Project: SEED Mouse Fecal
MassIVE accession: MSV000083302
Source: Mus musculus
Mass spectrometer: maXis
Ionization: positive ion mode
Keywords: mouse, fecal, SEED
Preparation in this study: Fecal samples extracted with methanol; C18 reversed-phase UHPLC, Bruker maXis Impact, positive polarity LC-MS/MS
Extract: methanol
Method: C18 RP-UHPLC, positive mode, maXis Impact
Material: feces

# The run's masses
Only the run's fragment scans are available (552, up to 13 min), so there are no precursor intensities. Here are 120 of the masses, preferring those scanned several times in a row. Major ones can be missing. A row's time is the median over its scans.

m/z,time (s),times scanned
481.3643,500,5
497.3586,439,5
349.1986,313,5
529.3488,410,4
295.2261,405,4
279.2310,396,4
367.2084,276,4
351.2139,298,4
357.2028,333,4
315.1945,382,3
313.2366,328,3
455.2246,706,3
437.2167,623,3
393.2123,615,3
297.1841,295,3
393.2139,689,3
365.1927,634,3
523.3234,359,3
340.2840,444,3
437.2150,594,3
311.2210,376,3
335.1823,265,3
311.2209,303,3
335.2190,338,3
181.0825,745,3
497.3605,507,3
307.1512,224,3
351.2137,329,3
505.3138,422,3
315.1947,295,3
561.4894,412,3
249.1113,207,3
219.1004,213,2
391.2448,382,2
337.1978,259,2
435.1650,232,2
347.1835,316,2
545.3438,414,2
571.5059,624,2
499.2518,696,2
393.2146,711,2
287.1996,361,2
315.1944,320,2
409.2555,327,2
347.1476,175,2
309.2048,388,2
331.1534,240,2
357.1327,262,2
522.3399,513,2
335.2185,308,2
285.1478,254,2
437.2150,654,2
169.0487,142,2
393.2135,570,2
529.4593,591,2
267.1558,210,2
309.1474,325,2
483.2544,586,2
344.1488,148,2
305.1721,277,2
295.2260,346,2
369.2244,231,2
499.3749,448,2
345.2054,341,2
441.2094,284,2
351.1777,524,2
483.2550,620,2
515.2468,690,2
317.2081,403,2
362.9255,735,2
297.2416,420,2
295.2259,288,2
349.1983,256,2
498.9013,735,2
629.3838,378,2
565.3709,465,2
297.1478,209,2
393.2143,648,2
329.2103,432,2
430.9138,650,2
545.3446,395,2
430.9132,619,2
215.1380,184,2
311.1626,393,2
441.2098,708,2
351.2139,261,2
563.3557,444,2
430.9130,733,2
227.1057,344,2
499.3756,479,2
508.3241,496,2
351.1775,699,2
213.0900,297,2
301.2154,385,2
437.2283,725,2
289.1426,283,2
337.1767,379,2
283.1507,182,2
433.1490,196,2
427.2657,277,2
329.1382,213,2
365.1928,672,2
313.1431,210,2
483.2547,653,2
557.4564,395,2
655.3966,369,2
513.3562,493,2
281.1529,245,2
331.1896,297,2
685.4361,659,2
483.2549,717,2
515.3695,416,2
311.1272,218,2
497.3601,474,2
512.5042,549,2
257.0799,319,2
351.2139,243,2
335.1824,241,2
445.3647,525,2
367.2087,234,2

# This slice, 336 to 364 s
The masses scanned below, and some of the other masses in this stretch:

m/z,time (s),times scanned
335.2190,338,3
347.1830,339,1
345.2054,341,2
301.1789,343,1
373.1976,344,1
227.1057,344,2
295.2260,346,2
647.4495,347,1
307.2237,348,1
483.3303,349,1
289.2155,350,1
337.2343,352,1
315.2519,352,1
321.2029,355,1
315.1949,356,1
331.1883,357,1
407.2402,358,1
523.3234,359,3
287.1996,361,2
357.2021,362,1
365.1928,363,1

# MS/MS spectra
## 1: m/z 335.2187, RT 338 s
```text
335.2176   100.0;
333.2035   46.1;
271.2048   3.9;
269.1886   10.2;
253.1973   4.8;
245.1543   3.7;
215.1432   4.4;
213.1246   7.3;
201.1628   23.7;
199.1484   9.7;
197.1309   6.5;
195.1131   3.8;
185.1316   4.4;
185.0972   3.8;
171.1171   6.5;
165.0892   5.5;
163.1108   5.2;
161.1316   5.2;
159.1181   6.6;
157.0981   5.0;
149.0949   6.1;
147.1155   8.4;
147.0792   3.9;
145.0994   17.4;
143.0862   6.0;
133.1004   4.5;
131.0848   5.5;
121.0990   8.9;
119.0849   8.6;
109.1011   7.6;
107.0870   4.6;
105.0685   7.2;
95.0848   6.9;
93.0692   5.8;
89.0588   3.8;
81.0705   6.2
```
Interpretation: Ion formula probably C18H32NaO4+. This scan alone may not settle the call.
Annotated peaks: 93.0692 = C7H9+; 95.0848 = C7H11+; 105.0685 = C8H9+; 109.1011 = C8H13+; 119.0849 = C9H11+; 131.0848 = C10H11+; 147.0792 = C10H11O+; 147.1155 = C11H15+; 149.0949 = C10H13O+; 161.1316 = C12H17+; 163.1108 = C11H15O+; 165.0892 = C10H13O2+; 197.1309 = C15H17+; 201.1628 = C15H21+; 335.2176 = precursor

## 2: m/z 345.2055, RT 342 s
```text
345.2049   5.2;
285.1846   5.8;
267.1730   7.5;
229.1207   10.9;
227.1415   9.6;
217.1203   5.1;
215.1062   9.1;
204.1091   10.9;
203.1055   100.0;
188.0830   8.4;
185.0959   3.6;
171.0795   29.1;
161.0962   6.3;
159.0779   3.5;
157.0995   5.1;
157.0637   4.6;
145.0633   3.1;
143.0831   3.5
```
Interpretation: Ion C21H29O4+, likely [M+H]+ of C21H28O4; structure open. Class: Prenol lipids.
Annotated peaks: 157.0637 = C11H9O+; 157.0995 = C12H13+; 171.0795 = C12H11O+; 203.1055 = C13H15O2+; 215.1062 = C14H15O2+; 217.1203 = C14H17O2+; 227.1415 = C16H19O+; 229.1207 = C15H17O2+; 267.1730 = C19H23O+ (C2H6O3 lost); 345.2049 = precursor
Chance of each structure for C21H28O4 [M+H]+: Methyl 15-hydroxy-7-oxodehydroabietate, COC(=O)C1(C)CCCC2(C)c3ccc(C(C)(C)O)cc3C(=O)CC12: 38%; COC(=O)C1(C)CCCC2(C)c3cc(OC)c(C(C)=O)cc3CCC12: 27%; COC(=O)C1(C)CCCC2(C)c3cc(O)c(C(C)C)cc3C(=O)CC12: 5%; not listed: 30%

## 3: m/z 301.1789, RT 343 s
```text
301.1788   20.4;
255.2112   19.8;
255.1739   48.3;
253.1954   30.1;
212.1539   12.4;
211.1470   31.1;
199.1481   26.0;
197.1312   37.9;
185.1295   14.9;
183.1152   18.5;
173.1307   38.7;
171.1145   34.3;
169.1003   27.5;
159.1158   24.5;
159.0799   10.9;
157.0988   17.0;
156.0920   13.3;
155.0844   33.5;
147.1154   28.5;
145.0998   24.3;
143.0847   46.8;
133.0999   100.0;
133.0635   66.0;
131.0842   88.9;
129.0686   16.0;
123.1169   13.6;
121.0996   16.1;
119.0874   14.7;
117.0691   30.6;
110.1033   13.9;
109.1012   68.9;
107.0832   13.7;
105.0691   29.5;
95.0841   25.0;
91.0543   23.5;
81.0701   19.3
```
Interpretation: Ion C19H25O3+, likely [M+H]+ of C19H24O3; structure open.
Annotated peaks: 81.0701 = C6H9+; 91.0543 = C7H7+; 95.0841 = C7H11+; 105.0691 = C8H9+; 109.1012 = C8H13+; 117.0691 = C9H9+; 123.1169 = C9H15+; 129.0686 = C10H9+; 131.0842 = C10H11+; 133.0635 = C9H9O+; 143.0847 = C11H11+; 147.1154 = C11H15+; 155.0844 = C12H11+; 156.0920 = C12H12+•; 159.0799 = C11H11O+; 159.1158 = C12H15+; 169.1003 = C13H13+; 173.1307 = C13H17+; 183.1152 = C14H15+; 197.1312 = C15H17+; 211.1470 = C16H19+ (C3H6O3 lost); 212.1539 = C16H20+•; 301.1788 = precursor
Chance of each structure for C19H24O3 [M+H]+: Angustanoic acid G, CC(=O)c1ccc2c(c1)CCC1C(C)(C(=O)O)CCCC21C: 49%; not listed: 51%

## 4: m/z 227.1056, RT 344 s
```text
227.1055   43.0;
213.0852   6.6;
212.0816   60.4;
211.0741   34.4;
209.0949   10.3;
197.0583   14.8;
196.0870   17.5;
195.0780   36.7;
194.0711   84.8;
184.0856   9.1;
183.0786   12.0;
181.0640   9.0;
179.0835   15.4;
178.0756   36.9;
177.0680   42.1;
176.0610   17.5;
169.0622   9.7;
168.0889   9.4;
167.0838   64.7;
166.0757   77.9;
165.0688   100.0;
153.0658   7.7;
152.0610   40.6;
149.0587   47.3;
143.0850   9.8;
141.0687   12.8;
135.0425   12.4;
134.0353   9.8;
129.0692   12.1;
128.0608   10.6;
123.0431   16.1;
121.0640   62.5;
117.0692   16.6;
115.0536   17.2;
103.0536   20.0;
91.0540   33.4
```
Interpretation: Tentatively Pinosylvin methyl ether, COc1cc(O)cc(C=Cc2ccccc2)c1 (C15H14O2, [M+H]+). Class: Stilbenes.
Annotated peaks: 91.0540 = C7H7+; 103.0536 = C8H7+; 115.0536 = C9H7+; 117.0692 = C9H9+; 121.0640 = C8H9O+; 123.0431 = C7H7O2+; 128.0608 = C10H8+•; 129.0692 = C10H9+ (C5H6O2 lost); 135.0425 = C8H7O2+ (C7H8 lost); 141.0687 = C11H9+ (C4H6O2 lost); 143.0850 = C11H11+ (C4H4O2 lost); 149.0587 = C9H9O2+ (C6H6 lost); 152.0610 = C12H8+•; 165.0688 = C13H9+ (C2H6O2 lost); 167.0838 = C13H11+ (C2H4O2 lost); 176.0610 = C14H8+•; 177.0680 = C14H9+; 181.0640 = C13H9O+ (C2H6O lost); 183.0786 = C13H11O+ (C2H4O lost); 194.0711 = C14H10O+•; 196.0870 = C14H12O+•; 197.0583 = C13H9O2+ (C2H6 lost); 209.0949 = C15H13O+ (H2O lost); 211.0741 = C14H11O2+ (CH4 lost); 212.0816 = C14H12O2+•; 227.1055 = precursor
Chance of each structure for C15H14O2 [M+H]+: Pinosylvin methyl ether, COc1cc(O)cc(C=Cc2ccccc2)c1: 62%; 5-methoxy-2-[(E)-2-phenylethenyl]phenol, COc1ccc(C=Cc2ccccc2)c(O)c1: 6%; not listed: 32%

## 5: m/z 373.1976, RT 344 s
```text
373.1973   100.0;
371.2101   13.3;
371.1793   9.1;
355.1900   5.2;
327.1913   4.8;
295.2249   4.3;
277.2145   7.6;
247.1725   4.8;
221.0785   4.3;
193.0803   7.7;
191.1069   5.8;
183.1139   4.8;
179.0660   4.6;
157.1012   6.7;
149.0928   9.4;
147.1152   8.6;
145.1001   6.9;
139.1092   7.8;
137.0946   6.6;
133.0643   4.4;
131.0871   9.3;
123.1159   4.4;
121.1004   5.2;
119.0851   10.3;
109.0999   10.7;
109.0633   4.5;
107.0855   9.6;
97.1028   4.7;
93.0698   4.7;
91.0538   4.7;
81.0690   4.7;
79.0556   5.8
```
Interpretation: Ion formula probably C20H30NaO5+. Class: Prenol lipids.
Annotated peaks: 81.0690 = C6H9+; 91.0538 = C7H7+; 93.0698 = C7H9+; 107.0855 = C8H11+; 109.0633 = C7H9O+; 109.0999 = C8H13+; 119.0851 = C9H11+; 123.1159 = C9H15+; 133.0643 = C9H9O+; 137.0946 = C9H13O+; 139.1092 = C7H16NaO+; 147.1152 = C11H15+; 149.0928 = C8H14NaO+; 157.1012 = C12H13+; 179.0660 = C8H12NaO3+; 277.2145 = C18H29O2+ (C2HNaO3 lost); 327.1913 = C19H28NaO3+ (CH2O2 lost); 373.1973 = precursor
Chance of each structure for C20H30O5 [M+Na]+: Andrographolide, C=C1CCC2C(C)(CO)C(O)CCC2(C)C1CC=C1C(=O)OCC1O: 36%; not listed: 64%

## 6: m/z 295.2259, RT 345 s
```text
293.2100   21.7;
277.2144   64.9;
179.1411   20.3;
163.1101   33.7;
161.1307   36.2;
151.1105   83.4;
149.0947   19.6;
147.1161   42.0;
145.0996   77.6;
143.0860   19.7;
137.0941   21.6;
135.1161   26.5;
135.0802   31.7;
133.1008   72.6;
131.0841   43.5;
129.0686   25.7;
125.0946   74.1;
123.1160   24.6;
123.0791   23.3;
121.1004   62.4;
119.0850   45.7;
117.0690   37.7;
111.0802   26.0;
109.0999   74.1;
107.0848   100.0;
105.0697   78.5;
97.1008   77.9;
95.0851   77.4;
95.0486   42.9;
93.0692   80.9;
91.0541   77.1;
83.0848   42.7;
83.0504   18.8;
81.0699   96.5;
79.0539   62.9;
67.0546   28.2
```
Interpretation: Ion C18H31O3+, likely [M+H]+ of C18H30O3; structure open. Class: Fatty Acyls.
Annotated peaks: 67.0546 = C5H7+; 79.0539 = C6H7+; 81.0699 = C6H9+; 83.0848 = C6H11+; 91.0541 = C7H7+; 93.0692 = C7H9+; 95.0486 = C6H7O+; 95.0851 = C7H11+; 97.1008 = C7H13+; 105.0697 = C8H9+; 107.0848 = C8H11+; 109.0999 = C8H13+; 111.0802 = C7H11O+; 117.0690 = C9H9+; 119.0850 = C9H11+; 123.0791 = C8H11O+; 123.1160 = C9H15+; 125.0946 = C8H13O+; 129.0686 = C10H9+; 131.0841 = C10H11+; 135.0802 = C9H11O+; 135.1161 = C10H15+; 147.1161 = C11H15+; 149.0947 = C10H13O+; 151.1105 = C10H15O+; 161.1307 = C12H17+; 163.1101 = C11H15O+; 179.1411 = C12H19O+; 277.2144 = C18H29O2+ (H2O lost)

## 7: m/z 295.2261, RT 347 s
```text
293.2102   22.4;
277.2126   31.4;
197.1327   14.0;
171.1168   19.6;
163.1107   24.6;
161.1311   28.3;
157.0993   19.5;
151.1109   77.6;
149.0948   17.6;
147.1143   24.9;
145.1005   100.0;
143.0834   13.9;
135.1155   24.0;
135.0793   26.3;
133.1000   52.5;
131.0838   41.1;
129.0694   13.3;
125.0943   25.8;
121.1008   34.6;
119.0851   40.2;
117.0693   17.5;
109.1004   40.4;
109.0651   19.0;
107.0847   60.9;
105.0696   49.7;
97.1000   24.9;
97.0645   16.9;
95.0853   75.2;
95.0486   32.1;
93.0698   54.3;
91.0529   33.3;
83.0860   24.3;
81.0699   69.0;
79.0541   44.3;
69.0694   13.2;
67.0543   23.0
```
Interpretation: The ion is C18H31O3+.
Annotated peaks: 67.0543 = C5H7+; 69.0694 = C5H9+; 79.0541 = C6H7+; 81.0699 = C6H9+; 83.0860 = C6H11+; 91.0529 = C7H7+; 93.0698 = C7H9+; 95.0486 = C6H7O+; 95.0853 = C7H11+; 97.0645 = C6H9O+; 97.1000 = C7H13+; 105.0696 = C8H9+; 107.0847 = C8H11+; 109.0651 = C7H9O+; 109.1004 = C8H13+; 117.0693 = C9H9+; 119.0851 = C9H11+; 129.0694 = C10H9+; 131.0838 = C10H11+; 135.0793 = C9H11O+; 135.1155 = C10H15+; 149.0948 = C10H13O+; 151.1109 = C10H15O+; 157.0993 = C12H13+; 161.1311 = C12H17+; 163.1107 = C11H15O+

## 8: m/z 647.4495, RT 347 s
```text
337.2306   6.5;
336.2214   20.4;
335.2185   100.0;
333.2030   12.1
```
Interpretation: Ion formula probably C36H64NaO8+.

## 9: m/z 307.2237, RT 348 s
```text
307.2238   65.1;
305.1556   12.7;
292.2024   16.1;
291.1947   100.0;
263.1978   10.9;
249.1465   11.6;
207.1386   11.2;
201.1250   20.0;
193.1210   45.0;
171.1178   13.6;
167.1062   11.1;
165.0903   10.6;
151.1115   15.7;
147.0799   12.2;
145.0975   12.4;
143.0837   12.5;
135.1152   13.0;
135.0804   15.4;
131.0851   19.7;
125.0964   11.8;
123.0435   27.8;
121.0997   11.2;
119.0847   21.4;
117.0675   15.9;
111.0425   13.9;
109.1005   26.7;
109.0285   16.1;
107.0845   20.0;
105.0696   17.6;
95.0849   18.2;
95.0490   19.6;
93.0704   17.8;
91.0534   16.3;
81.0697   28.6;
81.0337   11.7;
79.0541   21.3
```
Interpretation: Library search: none. No confident formula. Fragments with one fitting formula: 109.1005 C8H13+, 107.0845 C8H11+, 105.0696 C8H9+, 95.0849 C7H11+, 95.0490 C6H7O+, 91.0534 C7H7+, 81.0697 C6H9+, 79.0541 C6H7+.

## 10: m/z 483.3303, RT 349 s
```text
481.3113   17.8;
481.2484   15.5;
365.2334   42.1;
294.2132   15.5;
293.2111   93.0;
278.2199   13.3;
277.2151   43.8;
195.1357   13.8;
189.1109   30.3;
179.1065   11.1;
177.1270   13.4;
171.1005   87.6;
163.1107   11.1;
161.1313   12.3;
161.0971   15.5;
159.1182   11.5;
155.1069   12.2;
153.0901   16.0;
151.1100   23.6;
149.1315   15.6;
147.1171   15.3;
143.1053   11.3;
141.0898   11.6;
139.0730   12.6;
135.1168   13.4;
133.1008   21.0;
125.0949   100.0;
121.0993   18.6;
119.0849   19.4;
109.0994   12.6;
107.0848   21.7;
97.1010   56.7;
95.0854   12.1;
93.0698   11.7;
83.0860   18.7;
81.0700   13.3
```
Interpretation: Ion formula probably C27H47O7+. The call may need more than this one scan.
Annotated peaks: 81.0700 = C6H9+; 83.0860 = C6H11+; 93.0698 = C7H9+; 95.0854 = C7H11+; 97.1010 = C7H13+; 107.0848 = C8H11+; 119.0849 = C9H11+; 125.0949 = C8H13O+; 135.1168 = C10H15+; 141.0898 = C8H13O2+; 143.1053 = C8H15O2+; 149.1315 = C11H17+; 151.1100 = C10H15O+; 153.0901 = C9H13O2+; 161.1313 = C12H17+; 163.1107 = C11H15O+; 171.1005 = C9H15O3+; 177.1270 = C12H17O+; 179.1065 = C11H15O2+; 189.1109 = C9H17O4+; 277.2151 = C18H29O2+

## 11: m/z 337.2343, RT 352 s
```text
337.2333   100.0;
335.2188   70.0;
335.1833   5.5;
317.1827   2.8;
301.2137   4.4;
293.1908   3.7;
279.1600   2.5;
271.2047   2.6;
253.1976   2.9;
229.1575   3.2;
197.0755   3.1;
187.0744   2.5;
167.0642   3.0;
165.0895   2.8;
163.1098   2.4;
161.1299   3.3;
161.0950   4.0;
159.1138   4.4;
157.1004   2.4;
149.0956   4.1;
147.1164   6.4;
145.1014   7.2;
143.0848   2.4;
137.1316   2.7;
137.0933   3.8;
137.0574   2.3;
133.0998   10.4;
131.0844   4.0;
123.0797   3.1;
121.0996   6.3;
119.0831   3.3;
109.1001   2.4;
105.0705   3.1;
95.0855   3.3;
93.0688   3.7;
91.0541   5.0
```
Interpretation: Ion formula probably C18H34NaO4+. This scan alone may not settle the call.

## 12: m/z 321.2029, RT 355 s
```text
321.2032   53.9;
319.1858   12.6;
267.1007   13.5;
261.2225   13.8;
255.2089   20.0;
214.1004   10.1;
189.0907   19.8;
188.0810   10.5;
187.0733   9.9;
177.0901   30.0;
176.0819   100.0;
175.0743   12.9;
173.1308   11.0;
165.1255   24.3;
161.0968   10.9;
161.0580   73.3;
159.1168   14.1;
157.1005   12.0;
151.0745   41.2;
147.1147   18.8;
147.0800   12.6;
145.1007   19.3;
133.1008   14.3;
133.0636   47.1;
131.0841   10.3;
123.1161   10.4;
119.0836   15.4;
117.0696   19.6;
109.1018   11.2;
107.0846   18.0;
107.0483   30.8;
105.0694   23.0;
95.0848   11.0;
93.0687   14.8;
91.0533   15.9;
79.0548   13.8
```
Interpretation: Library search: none. No confident formula. Fragments with one fitting formula: 133.0636 C9H9O+, 123.1161 C9H15+, 117.0696 C9H9+, 107.0846 C8H11+, 107.0483 C7H7O+, 105.0694 C8H9+, 95.0848 C7H11+, 91.0533 C7H7+.

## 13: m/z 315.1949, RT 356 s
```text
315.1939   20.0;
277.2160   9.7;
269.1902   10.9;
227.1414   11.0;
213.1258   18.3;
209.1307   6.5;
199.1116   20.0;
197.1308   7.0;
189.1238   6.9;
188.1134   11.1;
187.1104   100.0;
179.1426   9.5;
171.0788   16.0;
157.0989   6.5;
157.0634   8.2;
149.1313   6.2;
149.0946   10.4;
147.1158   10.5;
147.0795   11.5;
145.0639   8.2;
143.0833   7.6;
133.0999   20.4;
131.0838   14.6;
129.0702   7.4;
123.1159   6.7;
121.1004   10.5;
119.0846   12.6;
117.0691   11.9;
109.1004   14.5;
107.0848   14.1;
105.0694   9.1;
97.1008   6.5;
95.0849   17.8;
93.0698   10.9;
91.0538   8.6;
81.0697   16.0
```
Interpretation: Tentative: 1,4a-dimethyl-9-oxo-7-propan-2-yl-3,4,10,10a-tetrahydro-2H-phenanthrene-1-carboxylic acid (C20H26O3, [M+H]+), CC(C)c1ccc2c(c1)C(=O)CC1C(C)(C(=O)O)CCCC21C, or a close isomer. Class: Prenol lipids.
Annotated peaks: 81.0697 = C6H9+; 91.0538 = C7H7+; 93.0698 = C7H9+; 95.0849 = C7H11+; 105.0694 = C8H9+; 107.0848 = C8H11+; 117.0691 = C9H9+; 119.0846 = C9H11+; 145.0639 = C10H9O+; 147.0795 = C10H11O+; 147.1158 = C11H15+; 157.0634 = C11H9O+; 171.0788 = C12H11O+; 187.1104 = C13H15O+; 197.1308 = C15H17+; 199.1116 = C14H15O+; 209.1307 = C16H17+; 213.1258 = C15H17O+; 315.1939 = precursor

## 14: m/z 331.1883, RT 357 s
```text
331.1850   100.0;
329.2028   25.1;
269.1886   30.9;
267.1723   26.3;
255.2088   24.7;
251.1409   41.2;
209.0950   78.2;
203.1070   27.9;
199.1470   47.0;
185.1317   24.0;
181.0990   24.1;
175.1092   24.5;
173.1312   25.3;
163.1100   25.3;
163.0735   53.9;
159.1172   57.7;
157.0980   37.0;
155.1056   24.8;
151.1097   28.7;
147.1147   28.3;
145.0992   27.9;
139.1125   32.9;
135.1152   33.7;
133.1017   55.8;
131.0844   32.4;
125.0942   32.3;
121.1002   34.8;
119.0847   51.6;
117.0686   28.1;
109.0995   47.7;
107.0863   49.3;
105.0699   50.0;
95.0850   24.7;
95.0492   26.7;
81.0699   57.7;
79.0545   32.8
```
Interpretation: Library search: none. No confident formula. Losses from the precursor: CH2O2 + H2O to 267.1723, C5H8O4 to 199.1470. Fragments with one fitting formula: 173.1312 C13H17+, 155.1056 C9H15O2+, 131.0844 C10H11+, 119.0847 C9H11+, 95.0850 C7H11+, 81.0699 C6H9+.

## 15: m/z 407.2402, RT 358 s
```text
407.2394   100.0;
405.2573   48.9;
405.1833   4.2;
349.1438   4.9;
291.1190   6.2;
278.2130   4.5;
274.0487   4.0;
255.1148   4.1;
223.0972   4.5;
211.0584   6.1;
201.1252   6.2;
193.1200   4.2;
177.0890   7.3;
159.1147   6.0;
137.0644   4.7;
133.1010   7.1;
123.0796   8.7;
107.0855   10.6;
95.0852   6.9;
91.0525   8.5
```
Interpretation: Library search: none. No confident formula. Fragments with one fitting formula: 123.0796 C8H11O+, 95.0852 C7H11+.

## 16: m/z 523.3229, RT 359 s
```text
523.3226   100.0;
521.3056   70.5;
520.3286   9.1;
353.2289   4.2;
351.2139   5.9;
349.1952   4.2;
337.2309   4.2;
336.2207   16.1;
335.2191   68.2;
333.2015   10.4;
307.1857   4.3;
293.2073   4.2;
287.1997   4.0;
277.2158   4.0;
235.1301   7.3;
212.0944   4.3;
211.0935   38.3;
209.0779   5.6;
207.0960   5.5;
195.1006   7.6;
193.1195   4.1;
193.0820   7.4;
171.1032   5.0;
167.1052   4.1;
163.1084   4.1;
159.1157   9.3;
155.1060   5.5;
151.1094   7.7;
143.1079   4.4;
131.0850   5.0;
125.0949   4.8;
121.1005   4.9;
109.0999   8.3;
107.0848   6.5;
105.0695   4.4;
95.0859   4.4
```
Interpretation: Ion C27H48NaO8+, likely [M+Na]+ of C27H48O8; structure open.
Annotated peaks: 95.0859 = C7H11+; 105.0695 = C8H9+; 107.0848 = C8H11+; 109.0999 = C8H13+; 125.0949 = C8H13O+; 131.0850 = C10H11+; 151.1094 = C8H16NaO+; 155.1060 = C9H15O2+; 159.1157 = C12H15+; 163.1084 = C9H16NaO+; 167.1052 = C10H15O2+; 193.0820 = C9H14NaO3+; 193.1195 = C10H18NaO2+; 195.1006 = C11H15O3+; 209.0779 = C9H14NaO4+; 211.0935 = C9H16NaO4+; 235.1301 = C12H20NaO3+; 287.1997 = C19H27O2+; 293.2073 = C16H30NaO3+; 307.1857 = C16H28NaO4+; 333.2015 = C18H30NaO4+; 335.2191 = C20H31O4+; 351.2139 = C20H31O5+; 353.2289 = C18H34NaO5+; 523.3226 = precursor

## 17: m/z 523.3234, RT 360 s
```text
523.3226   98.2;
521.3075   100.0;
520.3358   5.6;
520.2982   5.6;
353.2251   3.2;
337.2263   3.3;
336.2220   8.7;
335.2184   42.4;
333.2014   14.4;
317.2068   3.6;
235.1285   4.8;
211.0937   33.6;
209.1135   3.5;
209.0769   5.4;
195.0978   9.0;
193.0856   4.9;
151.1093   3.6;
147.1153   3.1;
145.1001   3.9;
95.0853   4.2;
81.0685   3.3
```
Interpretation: Ion C27H48NaO8+, likely [M+Na]+ of C27H48O8; structure open.

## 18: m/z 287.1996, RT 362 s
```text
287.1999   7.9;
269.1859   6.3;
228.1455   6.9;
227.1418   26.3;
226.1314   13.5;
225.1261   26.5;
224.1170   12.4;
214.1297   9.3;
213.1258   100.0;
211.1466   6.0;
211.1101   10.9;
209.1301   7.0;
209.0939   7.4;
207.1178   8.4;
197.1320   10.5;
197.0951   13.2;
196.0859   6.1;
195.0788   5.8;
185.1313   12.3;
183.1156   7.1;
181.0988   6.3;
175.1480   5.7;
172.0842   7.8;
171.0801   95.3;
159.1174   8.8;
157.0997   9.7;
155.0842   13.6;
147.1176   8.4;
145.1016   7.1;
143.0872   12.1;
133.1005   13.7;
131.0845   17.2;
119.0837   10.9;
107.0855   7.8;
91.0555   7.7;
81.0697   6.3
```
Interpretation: Ion C19H27O2+, likely [M+H]+ of C19H26O2; structure open.
Annotated peaks: 81.0697 = C6H9+; 107.0855 = C8H11+; 131.0845 = C10H11+; 155.0842 = C12H11+; 157.0997 = C12H13+; 171.0801 = C12H11O+; 175.1480 = C13H19+; 183.1156 = C14H15+; 185.1313 = C14H17+; 197.1320 = C15H17+ (C4H10O2 lost); 211.1466 = C16H19+ (C3H8O2 lost); 213.1258 = C15H17O+ (C4H10O lost); 225.1261 = C16H17O+; 227.1418 = C16H19O+ (C3H8O lost); 287.1999 = precursor
Chance of each structure for C19H26O2 [M+H]+: 1,12-dihydroxy-20-norabieta-5(10),8,11,13-tetraene, CC(C)c1cc2c(cc1O)C1=C(CC2)C(C)(C)CCC1O: 5%; COc1cc2c(cc1C(C)C)C=C1C(C)(O)CCCC12C: 5%; not listed: 90%

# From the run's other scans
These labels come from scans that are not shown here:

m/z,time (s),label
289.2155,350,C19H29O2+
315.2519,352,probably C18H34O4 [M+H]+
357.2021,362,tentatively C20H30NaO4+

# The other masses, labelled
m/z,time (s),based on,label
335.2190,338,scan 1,tentatively C18H32NaO4+
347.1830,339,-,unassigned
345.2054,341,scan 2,probably C21H28O4 [M+H]+
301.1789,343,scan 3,probably C19H24O3 [M+H]+
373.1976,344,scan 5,tentatively C20H30NaO5+
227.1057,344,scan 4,"tentatively Pinosylvin methyl ether, C15H14O2 [M+H]+"
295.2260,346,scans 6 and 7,probably C18H30O3 [M+H]+
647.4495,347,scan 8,tentatively C36H64NaO8+
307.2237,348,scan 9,unassigned
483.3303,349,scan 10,tentatively C27H47O7+
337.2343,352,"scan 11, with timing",probably [M+Na]+ of the molecule that gives 315.2519 (C18H34O4)
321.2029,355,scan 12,unassigned
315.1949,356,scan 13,"tentatively 1,4a-dimethyl-9-oxo-7-propan-2-yl-3,4,10,10a-tetrahydro-2H-phenanthrene-1-carboxylic acid or an isomer, C20H26O3 [M+H]+"
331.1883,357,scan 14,unassigned
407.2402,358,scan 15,unassigned
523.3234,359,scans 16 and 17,probably C27H48O8 [M+Na]+
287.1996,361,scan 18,probably C19H26O2 [M+H]+
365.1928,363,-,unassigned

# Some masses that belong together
- At 352 s, 2 masses probably come from one molecule, C18H34O4: 315.2519 [M+H]+ and 337.2343 [M+Na]+.